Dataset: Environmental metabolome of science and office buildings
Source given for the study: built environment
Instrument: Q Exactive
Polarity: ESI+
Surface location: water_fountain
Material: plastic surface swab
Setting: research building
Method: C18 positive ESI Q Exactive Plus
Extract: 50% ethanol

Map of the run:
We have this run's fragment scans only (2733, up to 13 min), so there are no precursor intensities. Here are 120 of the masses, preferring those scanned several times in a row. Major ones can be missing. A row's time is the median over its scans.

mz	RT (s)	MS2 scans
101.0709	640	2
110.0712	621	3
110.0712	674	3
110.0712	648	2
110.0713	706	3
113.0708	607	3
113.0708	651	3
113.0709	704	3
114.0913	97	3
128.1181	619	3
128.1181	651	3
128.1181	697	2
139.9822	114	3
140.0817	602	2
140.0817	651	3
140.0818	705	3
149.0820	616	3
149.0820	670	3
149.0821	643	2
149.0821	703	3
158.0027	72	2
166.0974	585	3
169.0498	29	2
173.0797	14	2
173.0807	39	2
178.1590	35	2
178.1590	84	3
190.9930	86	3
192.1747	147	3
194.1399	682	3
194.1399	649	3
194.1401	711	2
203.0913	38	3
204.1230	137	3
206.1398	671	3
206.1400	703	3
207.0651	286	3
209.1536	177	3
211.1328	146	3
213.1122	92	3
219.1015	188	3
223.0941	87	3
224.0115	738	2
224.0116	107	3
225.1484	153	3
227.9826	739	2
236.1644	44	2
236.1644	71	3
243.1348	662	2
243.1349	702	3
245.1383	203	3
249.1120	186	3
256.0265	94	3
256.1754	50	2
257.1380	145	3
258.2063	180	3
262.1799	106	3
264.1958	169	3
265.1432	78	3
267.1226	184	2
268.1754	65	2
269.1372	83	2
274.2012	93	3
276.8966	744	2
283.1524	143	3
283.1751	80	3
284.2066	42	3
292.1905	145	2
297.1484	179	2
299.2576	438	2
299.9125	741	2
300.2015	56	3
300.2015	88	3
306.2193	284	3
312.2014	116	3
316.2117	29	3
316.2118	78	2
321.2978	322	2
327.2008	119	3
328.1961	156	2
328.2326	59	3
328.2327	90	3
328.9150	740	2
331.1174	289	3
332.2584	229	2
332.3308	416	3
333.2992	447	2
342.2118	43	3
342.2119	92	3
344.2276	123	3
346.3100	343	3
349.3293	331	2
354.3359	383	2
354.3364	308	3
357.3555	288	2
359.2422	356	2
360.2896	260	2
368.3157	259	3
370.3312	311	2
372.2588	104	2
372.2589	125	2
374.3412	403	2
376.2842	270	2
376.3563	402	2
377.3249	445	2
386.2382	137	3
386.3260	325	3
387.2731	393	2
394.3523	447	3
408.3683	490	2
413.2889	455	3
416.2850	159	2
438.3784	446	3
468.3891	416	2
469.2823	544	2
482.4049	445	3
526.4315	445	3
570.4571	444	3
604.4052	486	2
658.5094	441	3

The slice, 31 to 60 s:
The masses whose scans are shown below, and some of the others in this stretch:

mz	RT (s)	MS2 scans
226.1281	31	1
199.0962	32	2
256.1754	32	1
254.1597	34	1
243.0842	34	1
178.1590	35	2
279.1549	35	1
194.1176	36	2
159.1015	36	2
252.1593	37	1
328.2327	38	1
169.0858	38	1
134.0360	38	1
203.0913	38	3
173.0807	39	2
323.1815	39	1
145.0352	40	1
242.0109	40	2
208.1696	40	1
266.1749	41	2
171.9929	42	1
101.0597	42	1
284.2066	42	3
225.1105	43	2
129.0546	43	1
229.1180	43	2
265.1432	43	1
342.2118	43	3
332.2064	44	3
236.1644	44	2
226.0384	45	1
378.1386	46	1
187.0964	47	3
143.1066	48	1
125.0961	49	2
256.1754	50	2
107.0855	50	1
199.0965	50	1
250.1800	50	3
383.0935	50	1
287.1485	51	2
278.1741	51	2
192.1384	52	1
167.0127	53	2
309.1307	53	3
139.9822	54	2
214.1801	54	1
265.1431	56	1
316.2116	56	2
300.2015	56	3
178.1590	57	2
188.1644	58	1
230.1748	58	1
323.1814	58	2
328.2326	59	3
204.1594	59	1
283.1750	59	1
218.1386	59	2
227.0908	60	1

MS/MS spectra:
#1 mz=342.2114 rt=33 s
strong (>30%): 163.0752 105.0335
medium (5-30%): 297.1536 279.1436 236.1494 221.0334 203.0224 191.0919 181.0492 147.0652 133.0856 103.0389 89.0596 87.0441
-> Likely formula C14H28O8 ([M+NH4]+, ion C14H32NO8+). This scan alone may not settle the call. Estimated probability 0.76.
Peaks:
- m/z 297.1536 C12H25O8+ (loss of C2H7N)
- m/z 279.1436 C12H23O7+
- m/z 236.1494 C10H22NO5+
- m/z 181.0492 C9H9O4+
- m/z 163.0752 C10H11O2+
- m/z 147.0652 C6H11O4+
- m/z 133.0856 C6H13O3+
- m/z 105.0335 C7H5O+
- m/z 103.0389 C4H7O3+
- m/z 89.0596 C4H9O2+
- m/z 87.0441 C4H7O2+

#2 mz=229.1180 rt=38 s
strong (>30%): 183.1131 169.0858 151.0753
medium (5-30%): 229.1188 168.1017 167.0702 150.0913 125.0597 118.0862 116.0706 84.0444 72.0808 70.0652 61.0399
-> Ion formula C10H17N2O4+; adduct and structure open. Estimated probability 1.00. Class: Carboxylic acids and derivatives.
Peaks:
- m/z 229.1188 C10H17N2O4+ precursor
- m/z 183.1131 C9H15N2O2+ (loss of CH2O2)
- m/z 169.0858 C9H13O3+ (loss of CH4N2O)
- m/z 168.1017 C9H14NO2+ (loss of CH3NO2)
- m/z 167.0702 C9H11O3+ (loss of CH6N2O)
- m/z 151.0753 C9H11O2+ (loss of CH6N2O2)
- m/z 150.0913 C9H12NO+ (loss of CH5NO3)
- m/z 125.0597 C7H9O2+
- m/z 118.0862 C5H12NO2+
- m/z 116.0706 C5H10NO2+
- m/z 84.0444 C4H6NO+
- m/z 72.0808 C4H10N+
- m/z 70.0652 C4H8N+

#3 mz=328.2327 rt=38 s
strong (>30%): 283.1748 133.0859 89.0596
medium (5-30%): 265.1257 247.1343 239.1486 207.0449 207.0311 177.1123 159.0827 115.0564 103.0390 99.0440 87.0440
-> Likely formula C14H30O7 ([M+NH4]+, ion C14H34NO7+). Estimated probability 0.85.
Peaks:
- m/z 283.1748 C12H27O7+ (loss of C2H7N)
- m/z 239.1486 C10H23O6+ (loss of C4H11NO)
- m/z 177.1123 C8H17O4+
- m/z 133.0859 C6H13O3+
- m/z 103.0390 C4H7O3+
- m/z 99.0440 C5H7O2+
- m/z 89.0596 C4H9O2+
- m/z 87.0440 C4H7O2+
Structure candidates for C14H30O7 [M+NH4]+, most likely first:
- CCOCCOCCOCCOCCOCCOCCO (31%)
- CCC(O)COCCOCCOCCOCCOCCO (4%)
- other (65%)

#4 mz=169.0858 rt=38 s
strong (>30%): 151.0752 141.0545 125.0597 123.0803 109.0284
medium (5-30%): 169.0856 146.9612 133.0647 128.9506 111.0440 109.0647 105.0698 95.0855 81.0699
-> Ion formula C9H13O3+; adduct and structure open. Possibly formed in the source. Estimated probability 1.00.
Peaks:
- m/z 169.0856 C9H13O3+ precursor
- m/z 151.0752 C9H11O2+ (loss of H2O)
- m/z 141.0545 C7H9O3+ (loss of C2H4)
- m/z 133.0647 C9H9O+ (loss of 2 H2O)
- m/z 125.0597 C7H9O2+ (loss of C2H4O)
- m/z 123.0803 C8H11O+ (loss of CH2O2)
- m/z 111.0440 C6H7O2+ (loss of C3H6O)
- m/z 109.0647 C7H9O+ (loss of C2H4O2)
- m/z 109.0284 C6H5O2+ (loss of C3H8O)
- m/z 105.0698 C8H9+ (loss of CH2O2 + H2O)
- m/z 95.0855 C7H11+ (loss of C2H2O3)
- m/z 81.0699 C6H9+ (loss of C3H4O3)

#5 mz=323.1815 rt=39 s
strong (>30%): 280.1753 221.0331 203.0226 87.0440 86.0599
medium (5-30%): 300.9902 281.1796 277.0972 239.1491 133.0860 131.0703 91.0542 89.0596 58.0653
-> Mass differences fit HNCO to 280.1753. By mass alone: 133.0860 C6H13O3+, 131.0703 C6H11O3+, 91.0542 C7H7+, 89.0596 C4H9O2+, 87.0440 C4H7O2+, 86.0599 C4H8NO+, 58.0653 C3H8N+. No formula scored well. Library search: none.

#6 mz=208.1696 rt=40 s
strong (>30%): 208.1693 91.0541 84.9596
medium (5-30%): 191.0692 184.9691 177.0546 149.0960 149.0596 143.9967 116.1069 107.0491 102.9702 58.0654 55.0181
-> Ion formula probably C13H22NO+.

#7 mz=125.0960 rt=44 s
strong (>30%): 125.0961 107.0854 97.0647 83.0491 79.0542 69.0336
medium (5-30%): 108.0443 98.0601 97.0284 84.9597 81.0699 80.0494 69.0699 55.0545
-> Ion formula C8H13O+; adduct and structure open. Possibly formed in the source. Estimated probability 1.00.
Peaks:
- m/z 125.0961 C8H13O+ precursor
- m/z 107.0854 C8H11+ (loss of H2O)
- m/z 97.0647 C6H9O+ (loss of C2H4)
- m/z 83.0491 C5H7O+ (loss of C3H6)
- m/z 81.0699 C6H9+ (loss of C2H4O)
- m/z 79.0542 C6H7+ (loss of C2H6O)
- m/z 69.0699 C5H9+ (loss of C3H4O)
- m/z 69.0336 C4H5O+ (loss of C4H8)
- m/z 55.0545 C4H7+ (loss of C4H6O)

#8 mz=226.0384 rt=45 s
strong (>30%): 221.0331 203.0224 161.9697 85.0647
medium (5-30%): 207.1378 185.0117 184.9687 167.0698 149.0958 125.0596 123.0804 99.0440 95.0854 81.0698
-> By mass alone: 99.0440 C5H7O2+, 85.0647 C5H9O+, 81.0698 C6H9+. No formula scored well. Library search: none.

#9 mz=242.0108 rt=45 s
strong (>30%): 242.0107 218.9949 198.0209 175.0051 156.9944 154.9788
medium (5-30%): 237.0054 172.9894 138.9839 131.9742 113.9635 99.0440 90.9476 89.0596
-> Probably not a sample metabolite as such: iron adduct ion, FeC8H12NO4+. Estimated probability 0.80.

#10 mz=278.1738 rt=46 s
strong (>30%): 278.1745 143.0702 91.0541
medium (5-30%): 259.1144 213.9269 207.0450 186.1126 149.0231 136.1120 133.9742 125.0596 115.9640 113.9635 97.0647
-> Ion formula probably C16H24NO3+. This scan alone may not settle the call. Estimated probability 0.71.
Peaks:
- m/z 278.1745 C16H24NO3+ precursor
- m/z 186.1126 C9H16NO3+ (loss of C7H8)
- m/z 149.0231 C8H5O3+
- m/z 143.0702 C7H11O3+
- m/z 136.1120 C9H14N+
- m/z 125.0596 C7H9O2+
- m/z 97.0647 C6H9O+
- m/z 91.0541 C7H7+

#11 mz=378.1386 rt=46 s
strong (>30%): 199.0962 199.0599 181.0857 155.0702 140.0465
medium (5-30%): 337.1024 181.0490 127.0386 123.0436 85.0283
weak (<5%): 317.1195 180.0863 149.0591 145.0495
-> [M+NH4]+ of C15H20O10: Glucosyringic acid, COc1cc(C(=O)O)cc(OC)c1OC1OC(CO)C(O)C(O)C1O, or an isomer much like it. Estimated probability 0.93.
Peaks:
- m/z 199.0962 C10H15O4+
- m/z 199.0599 C9H11O5+
- m/z 181.0857 C10H13O3+
- m/z 181.0490 C9H9O4+
- m/z 180.0863 C6H14NO5+
- m/z 155.0702 C8H11O3+
- m/z 149.0591 C9H9O2+
- m/z 145.0495 C6H9O4+
- m/z 140.0465 C7H8O3+•
- m/z 127.0386 C6H7O3+
- m/z 123.0436 C7H7O2+
- m/z 85.0283 C4H5O2+
Structure candidates for C15H20O10 [M+NH4]+, most likely first:
- Glucosyringic acid, COc1cc(C(=O)O)cc(OC)c1OC1OC(CO)C(O)C(O)C1O (35%)
- Benzoic acid + 1O, 2MeO, O-Hex, COc1cc(C(=O)OC2OC(CO)C(O)C(O)C2O)cc(OC)c1O (18%)
- other (47%)

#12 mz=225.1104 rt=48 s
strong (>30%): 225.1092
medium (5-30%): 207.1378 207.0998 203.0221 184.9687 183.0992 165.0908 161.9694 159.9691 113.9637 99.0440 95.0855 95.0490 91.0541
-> Ion formula probably C10H18NaO4+. This scan alone may not settle the call. Estimated probability 0.79.
Peaks:
- m/z 225.1092 C10H18NaO4+ precursor
- m/z 207.0998 C10H16NaO3+ (loss of H2O)
- m/z 183.0992 C8H16NaO3+ (loss of C2H2O)
- m/z 165.0908 C10H13O2+
- m/z 99.0440 C5H7O2+
- m/z 95.0855 C7H11+
- m/z 95.0490 C6H7O+
- m/z 91.0541 C7H7+

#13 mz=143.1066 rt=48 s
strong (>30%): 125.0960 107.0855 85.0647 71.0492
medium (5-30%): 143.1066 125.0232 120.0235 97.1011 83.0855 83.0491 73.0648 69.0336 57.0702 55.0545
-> Ion formula C8H15O2+; adduct and structure open. Estimated probability 1.00.
Peaks:
- m/z 143.1066 C8H15O2+ precursor
- m/z 125.0960 C8H13O+ (loss of H2O)
- m/z 107.0855 C8H11+ (loss of 2 H2O)
- m/z 97.1011 C7H13+ (loss of CH2O2)
- m/z 85.0647 C5H9O+ (loss of C3H6O)
- m/z 83.0855 C6H11+ (loss of C2H4O2)
- m/z 83.0491 C5H7O+ (loss of C3H8O)
- m/z 73.0648 C4H9O+ (loss of C4H6O)
- m/z 71.0492 C4H7O+ (loss of C4H8O)
- m/z 69.0336 C4H5O+ (loss of C4H10O)
- m/z 57.0702 C4H9+ (loss of C4H6O2)
- m/z 55.0545 C4H7+ (loss of C4H8O2)

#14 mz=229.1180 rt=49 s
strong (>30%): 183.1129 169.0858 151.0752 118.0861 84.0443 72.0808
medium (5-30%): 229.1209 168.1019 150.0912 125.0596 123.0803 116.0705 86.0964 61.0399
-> Tentatively Pyroglutamylvaline, CC(C)C(NC(=O)C1CCC(=O)N1)C(=O)O or a related isomer (C10H16N2O4, [M+H]+). Estimated probability 0.51.
Peaks:
- m/z 183.1129 C9H15N2O2+ (loss of CH2O2)
- m/z 169.0858 C9H13O3+ (loss of CH4N2O)
- m/z 168.1019 C9H14NO2+ (loss of CH3NO2)
- m/z 151.0752 C9H11O2+ (loss of CH6N2O2)
- m/z 150.0912 C9H12NO+ (loss of CH5NO3)
- m/z 125.0596 C7H9O2+
- m/z 123.0803 C8H11O+
- m/z 118.0861 C5H12NO2+
- m/z 116.0705 C5H10NO2+
- m/z 86.0964 C5H12N+
- m/z 84.0443 C4H6NO+
- m/z 72.0808 C4H10N+

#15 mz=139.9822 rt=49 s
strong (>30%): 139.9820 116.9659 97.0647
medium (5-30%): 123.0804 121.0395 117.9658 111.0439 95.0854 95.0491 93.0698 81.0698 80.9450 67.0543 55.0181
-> No formula scored well. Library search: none.

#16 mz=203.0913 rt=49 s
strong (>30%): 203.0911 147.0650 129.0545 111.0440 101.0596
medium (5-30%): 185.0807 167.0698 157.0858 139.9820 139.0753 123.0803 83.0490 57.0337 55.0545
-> Likely formula C9H14O5 ([M+H]+, ion C9H15O5+). Estimated probability 0.70.
Peaks:
- m/z 203.0911 C9H15O5+ precursor
- m/z 185.0807 C9H13O4+ (loss of H2O)
- m/z 167.0698 C9H11O3+ (loss of 2 H2O)
- m/z 157.0858 C8H13O3+ (loss of CH2O2)
- m/z 147.0650 C6H11O4+ (loss of C3H4O)
- m/z 139.0753 C8H11O2+ (loss of CH2O2 + H2O)
- m/z 129.0545 C6H9O3+ (loss of C3H6O2)
- m/z 123.0803 C8H11O+ (loss of CH4O4)
- m/z 111.0440 C6H7O2+ (loss of C3H8O3)
- m/z 101.0596 C5H9O2+
- m/z 83.0490 C5H7O+
- m/z 57.0337 C3H5O+
- m/z 55.0545 C4H7+
Structure candidates, most likely first:
- 6-(2,3-dihydroxypropoxy)-6-oxohexanoic acid, O=C(O)CCCCC(=O)OCC(O)CO as [M+H-H2O]+ (9%)
- 6-(oxiran-2-ylmethoxy)-6-oxohexanoic acid, O=C(O)CCCCC(=O)OCC1CO1 as [M+H]+ (3%)
- O=C1CCCCC(=O)OCC(O)CO1 as [M+H]+ (in silico) (3%)
- other (85%)

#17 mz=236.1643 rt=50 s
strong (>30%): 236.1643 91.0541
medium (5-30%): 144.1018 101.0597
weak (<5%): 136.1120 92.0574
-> Likely formula C14H22NO2 ([M]+, ion C14H22NO2+). Estimated probability 0.71.
Peaks:
- m/z 236.1643 C14H22NO2+ precursor
- m/z 144.1018 C7H14NO2+ (loss of C7H8)
- m/z 136.1120 C9H14N+
- m/z 101.0597 C5H9O2+
- m/z 91.0541 C7H7+
Structure candidates for C14H22NO2 [M]+, most likely first:
- C[N+](C)(CCCCC(=O)O)Cc1ccccc1 (in silico) (17%)
- other (83%)

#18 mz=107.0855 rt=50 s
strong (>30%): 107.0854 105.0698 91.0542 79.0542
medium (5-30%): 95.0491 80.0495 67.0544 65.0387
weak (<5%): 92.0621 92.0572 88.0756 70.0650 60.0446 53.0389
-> Ion formula C8H11+; adduct and structure open. Possibly formed in the source. Estimated probability 1.00.
Peaks:
- m/z 107.0854 C8H11+ precursor
- m/z 91.0542 C7H7+ (loss of CH4)
- m/z 79.0542 C6H7+ (loss of C2H4)
- m/z 67.0544 C5H7+ (loss of C3H4)
- m/z 65.0387 C5H5+ (loss of C3H6)

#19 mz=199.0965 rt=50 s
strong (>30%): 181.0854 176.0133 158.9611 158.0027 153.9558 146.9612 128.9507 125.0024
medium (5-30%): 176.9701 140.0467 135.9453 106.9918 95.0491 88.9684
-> Likely formula C10H14O4 ([M+H]+, ion C10H15O4+). Much of the strong signal is not assigned to this ion.

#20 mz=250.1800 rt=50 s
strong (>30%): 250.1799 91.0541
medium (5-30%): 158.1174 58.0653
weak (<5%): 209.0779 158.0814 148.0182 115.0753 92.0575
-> Likely formula C15H24NO2 ([M]+, ion C15H24NO2+). Estimated probability 0.88.
Peaks:
- m/z 250.1799 C15H24NO2+ precursor
- m/z 158.1174 C8H16NO2+ (loss of C7H8)
- m/z 91.0541 C7H7+
- m/z 58.0653 C3H8N+
Structure candidates for C15H24NO2 [M]+, most likely first:
- C[N+](C)(CCCCCC(=O)O)Cc1ccccc1 (in silico) (23%)
- other (77%)

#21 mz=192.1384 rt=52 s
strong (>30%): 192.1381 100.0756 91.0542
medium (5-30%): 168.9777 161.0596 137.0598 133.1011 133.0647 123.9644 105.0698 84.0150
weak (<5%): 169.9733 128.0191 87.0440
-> Likely formula C12H17NO ([M+H]+, ion C12H18NO+). Estimated probability 0.88.
Peaks:
- m/z 192.1381 C12H18NO+ precursor
- m/z 133.1011 C10H13+ (loss of C2H5NO)
- m/z 133.0647 C9H9O+ (loss of C3H9N)
- m/z 105.0698 C8H9+ (loss of C4H9NO)
- m/z 100.0756 C5H10NO+ (loss of C7H8)
- m/z 91.0542 C7H7+

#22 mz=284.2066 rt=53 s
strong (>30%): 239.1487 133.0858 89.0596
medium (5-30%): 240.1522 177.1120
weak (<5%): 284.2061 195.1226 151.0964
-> [M+NH4]+ of C12H26O6; best candidate, uncertain: 3,6,9,12,15-Pentaoxaheptadecan-1-ol, CCOCCOCCOCCOCCOCCO. Estimated probability 0.55. Class: Organooxygen compounds.
Peaks:
- m/z 284.2061 C12H30NO6+ precursor
- m/z 239.1487 C10H23O6+ (loss of C2H7N)
- m/z 133.0858 C6H13O3+
- m/z 89.0596 C4H9O2+
Structure candidates for C12H26O6 [M+NH4]+, most likely first:
- 3,6,9,12,15-Pentaoxaheptadecan-1-ol, CCOCCOCCOCCOCCOCCO (55%)
- other (45%)

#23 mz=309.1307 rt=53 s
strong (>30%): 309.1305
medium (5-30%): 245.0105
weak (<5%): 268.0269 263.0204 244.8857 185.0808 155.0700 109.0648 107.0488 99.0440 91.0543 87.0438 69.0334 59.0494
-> Ion formula probably C14H22NaO6+. This ion alone may not settle the call. Estimated probability 0.69.
Peaks:
- m/z 309.1305 C14H22NaO6+ precursor
- m/z 185.0808 C9H13O4+
- m/z 155.0700 C8H11O3+
- m/z 109.0648 C7H9O+
- m/z 107.0488 C7H7O+
- m/z 99.0440 C5H7O2+
- m/z 91.0543 C7H7+
- m/z 87.0438 C4H7O2+
- m/z 69.0334 C4H5O+
- m/z 59.0494 C3H7O+

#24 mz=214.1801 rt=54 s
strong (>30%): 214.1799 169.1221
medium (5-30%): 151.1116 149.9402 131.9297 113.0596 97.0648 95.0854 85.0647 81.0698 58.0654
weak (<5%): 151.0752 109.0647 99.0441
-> Likely formula C12H23NO2 ([M+H]+, ion C12H24NO2+). Estimated probability 0.83.
Peaks:
- m/z 214.1799 C12H24NO2+ precursor
- m/z 169.1221 C10H17O2+ (loss of C2H7N)
- m/z 151.1116 C10H15O+
- m/z 113.0596 C6H9O2+
- m/z 109.0647 C7H9O+
- m/z 99.0441 C5H7O2+
- m/z 97.0648 C6H9O+
- m/z 95.0854 C7H11+
- m/z 85.0647 C5H9O+
- m/z 81.0698 C6H9+
- m/z 58.0654 C3H8N+

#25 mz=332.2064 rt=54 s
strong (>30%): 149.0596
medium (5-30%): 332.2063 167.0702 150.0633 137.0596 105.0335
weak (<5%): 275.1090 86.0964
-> Likely formula C16H26O6 ([M+NH4]+, ion C16H30NO6+). This scan alone may not settle the call. Estimated probability 0.72.
Peaks:
- m/z 332.2063 C16H30NO6+ precursor
- m/z 167.0702 C9H11O3+
- m/z 149.0596 C9H9O2+
- m/z 137.0596 C8H9O2+
- m/z 105.0335 C7H5O+

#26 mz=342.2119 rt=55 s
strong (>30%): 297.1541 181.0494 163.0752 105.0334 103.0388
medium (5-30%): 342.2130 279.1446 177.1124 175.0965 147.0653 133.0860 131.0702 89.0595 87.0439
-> Likely formula C14H28O8 ([M+NH4]+, ion C14H32NO8+). Estimated probability 0.88.
Peaks:
- m/z 342.2130 C14H32NO8+ precursor
- m/z 297.1541 C12H25O8+ (loss of C2H7N)
- m/z 279.1446 C12H23O7+
- m/z 181.0494 C9H9O4+
- m/z 177.1124 C8H17O4+
- m/z 175.0965 C8H15O4+
- m/z 163.0752 C10H11O2+
- m/z 147.0653 C6H11O4+
- m/z 133.0860 C6H13O3+
- m/z 131.0702 C6H11O3+
- m/z 105.0334 C7H5O+
- m/z 103.0388 C4H7O3+
- m/z 89.0595 C4H9O2+
- m/z 87.0439 C4H7O2+
Structure candidates for C14H28O8 [M+NH4]+, most likely first:
- CCOC(=O)COCCOCCOCCOCCOCCO (12%)
- other (88%)

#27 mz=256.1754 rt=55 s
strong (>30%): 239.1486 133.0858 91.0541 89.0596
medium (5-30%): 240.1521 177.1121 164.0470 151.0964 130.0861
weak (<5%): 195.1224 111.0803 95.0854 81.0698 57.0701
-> Likely pentaethylene glycol, OCCOCCOCCOCCOCCO (C10H22O6, [M+NH4]+). Estimated probability 0.87. Class: Organooxygen compounds.
Peaks:
- m/z 239.1486 C10H23O6+ (loss of NH3)
- m/z 177.1121 C8H17O4+ from *CCOCCOCCOCCO
- m/z 151.0964 C6H15O4+ from *OCCOCCOCCO
- m/z 133.0858 C6H13O3+ from *CCOCCOCCO
- m/z 111.0803 C7H11O+
- m/z 91.0541 C7H7+
- m/z 89.0596 C4H9O2+ from *CCOCCO
- m/z 81.0698 C6H9+
Structure candidates for C10H22O6 [M+NH4]+, most likely first:
- pentaethylene glycol, OCCOCCOCCOCCOCCO (87%)
- other (13%)

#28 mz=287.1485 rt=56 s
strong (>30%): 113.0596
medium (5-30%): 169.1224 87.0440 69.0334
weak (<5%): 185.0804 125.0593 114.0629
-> [M+H]+ of C14H22O6; best candidate, uncertain: C=C(C)C(=O)OCCOCCOCCOC(=O)C(=C)C. Estimated probability 0.50.
Peaks:
- m/z 169.1224 C10H17O2+
- m/z 113.0596 C6H9O2+
- m/z 87.0440 C4H7O2+
- m/z 69.0334 C4H5O+
Structure candidates for C14H22O6 [M+H]+, most likely first:
- C=C(C)C(=O)OCCOCCOCCOC(=O)C(=C)C (50%)
- other (50%)

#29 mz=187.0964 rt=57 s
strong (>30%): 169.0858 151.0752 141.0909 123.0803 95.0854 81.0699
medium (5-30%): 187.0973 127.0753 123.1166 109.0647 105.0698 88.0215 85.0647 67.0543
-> Ion formula C9H15O4+; adduct and structure open. Estimated probability 1.00.
Peaks:
- m/z 187.0973 C9H15O4+ precursor
- m/z 169.0858 C9H13O3+ (loss of H2O)
- m/z 151.0752 C9H11O2+ (loss of 2 H2O)
- m/z 141.0909 C8H13O2+ (loss of CH2O2)
- m/z 127.0753 C7H11O2+ (loss of C2H4O2)
- m/z 123.0803 C8H11O+ (loss of CH2O2 + H2O)
- m/z 109.0647 C7H9O+ (loss of C2H6O3)
- m/z 105.0698 C8H9+
- m/z 95.0854 C7H11+ (loss of C2H4O4)
- m/z 85.0647 C5H9O+
- m/z 81.0699 C6H9+
- m/z 67.0543 C5H7+

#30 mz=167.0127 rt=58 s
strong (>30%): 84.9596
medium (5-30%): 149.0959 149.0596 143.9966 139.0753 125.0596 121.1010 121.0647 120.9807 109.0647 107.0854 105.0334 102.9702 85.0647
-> Reads as inorganic or metal-containing ion. This scan alone may not settle the call. Estimated probability 0.78.

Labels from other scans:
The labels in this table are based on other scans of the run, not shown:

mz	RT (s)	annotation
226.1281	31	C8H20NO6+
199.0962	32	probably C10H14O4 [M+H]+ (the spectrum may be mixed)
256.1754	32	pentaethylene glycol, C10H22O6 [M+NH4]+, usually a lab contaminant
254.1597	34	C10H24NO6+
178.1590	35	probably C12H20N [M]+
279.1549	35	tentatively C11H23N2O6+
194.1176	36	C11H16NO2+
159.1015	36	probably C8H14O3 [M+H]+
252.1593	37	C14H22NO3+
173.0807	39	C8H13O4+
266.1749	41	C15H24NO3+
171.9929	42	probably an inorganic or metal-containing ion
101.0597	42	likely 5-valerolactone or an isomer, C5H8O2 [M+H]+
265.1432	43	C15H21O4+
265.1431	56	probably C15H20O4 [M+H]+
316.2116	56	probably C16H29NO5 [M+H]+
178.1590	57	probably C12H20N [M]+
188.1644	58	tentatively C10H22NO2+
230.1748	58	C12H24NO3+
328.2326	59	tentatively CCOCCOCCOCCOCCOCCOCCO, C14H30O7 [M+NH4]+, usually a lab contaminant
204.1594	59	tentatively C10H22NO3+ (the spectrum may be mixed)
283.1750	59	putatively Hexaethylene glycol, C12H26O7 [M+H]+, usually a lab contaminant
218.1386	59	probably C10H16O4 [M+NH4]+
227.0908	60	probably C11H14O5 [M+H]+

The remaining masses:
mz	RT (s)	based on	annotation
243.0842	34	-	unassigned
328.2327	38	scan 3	probably C14H30O7 [M+NH4]+
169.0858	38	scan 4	C9H13O3+
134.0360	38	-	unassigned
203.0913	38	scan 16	probably C9H14O5 [M+H]+
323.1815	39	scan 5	unassigned
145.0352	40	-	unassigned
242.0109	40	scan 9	probably an iron adduct ion
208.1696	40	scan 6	tentatively C13H22NO+
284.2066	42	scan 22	tentatively 3,6,9,12,15-Pentaoxaheptadecan-1-ol, C12H26O6 [M+NH4]+, usually a lab contaminant
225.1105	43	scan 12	tentatively C10H18NaO4+
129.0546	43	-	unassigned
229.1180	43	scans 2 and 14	tentatively Pyroglutamylvaline or an isomer, C10H16N2O4 [M+H]+
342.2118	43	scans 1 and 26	probably C14H28O8 [M+NH4]+
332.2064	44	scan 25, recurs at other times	probably C16H26O6 [M+NH4]+ (perhaps background, or a peak's tail)
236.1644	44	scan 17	probably C14H22NO2 [M]+
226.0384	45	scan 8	unassigned
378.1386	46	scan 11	Glucosyringic acid or an isomer, C15H20O10 [M+NH4]+
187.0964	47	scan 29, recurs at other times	C9H15O4+ (perhaps background, or a peak's tail)
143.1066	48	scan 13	C8H15O2+
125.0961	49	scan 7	C8H13O+
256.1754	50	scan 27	likely pentaethylene glycol, C10H22O6 [M+NH4]+, usually a lab contaminant
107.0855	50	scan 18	C8H11+
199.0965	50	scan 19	probably C10H14O4 [M+H]+ (the spectrum may be mixed)
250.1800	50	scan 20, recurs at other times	probably C15H24NO2 [M]+ (perhaps background, or a peak's tail)
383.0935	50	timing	probably [M+Na]+ of the molecule that gives 378.1386 (Glucosyringic acid or an isomer)
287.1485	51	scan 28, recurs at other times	tentatively C=C(C)C(=O)OCCOCCOCCOC(=O)C(=C)C, C14H22O6 [M+H]+, usually a lab contaminant (perhaps background, or a peak's tail)
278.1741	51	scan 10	tentatively C16H24NO3+
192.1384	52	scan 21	probably C12H17NO [M+H]+
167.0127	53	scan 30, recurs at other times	probably an inorganic or metal-containing ion (perhaps background, or a peak's tail)
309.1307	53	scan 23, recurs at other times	tentatively C14H22NaO6+ (perhaps background, or a peak's tail)
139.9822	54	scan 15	unassigned
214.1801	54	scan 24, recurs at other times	probably C12H23NO2 [M+H]+ (perhaps background, or a peak's tail)
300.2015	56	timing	probably [M+NH4]+ of the molecule that gives 283.1750 (putatively Hexaethylene glycol), usually a lab contaminant
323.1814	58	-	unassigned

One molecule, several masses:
- At 46 s, 2 masses probably come from one molecule, Glucosyringic acid or an isomer (C15H20O10): 378.1386 [M+NH4]+ and 383.0935 [M+Na]+.
- At 59 s, 2 masses probably come from one molecule, putatively Hexaethylene glycol (C12H26O7), usually a lab contaminant: 283.1750 [M+H]+ and 300.2015 [M+NH4]+.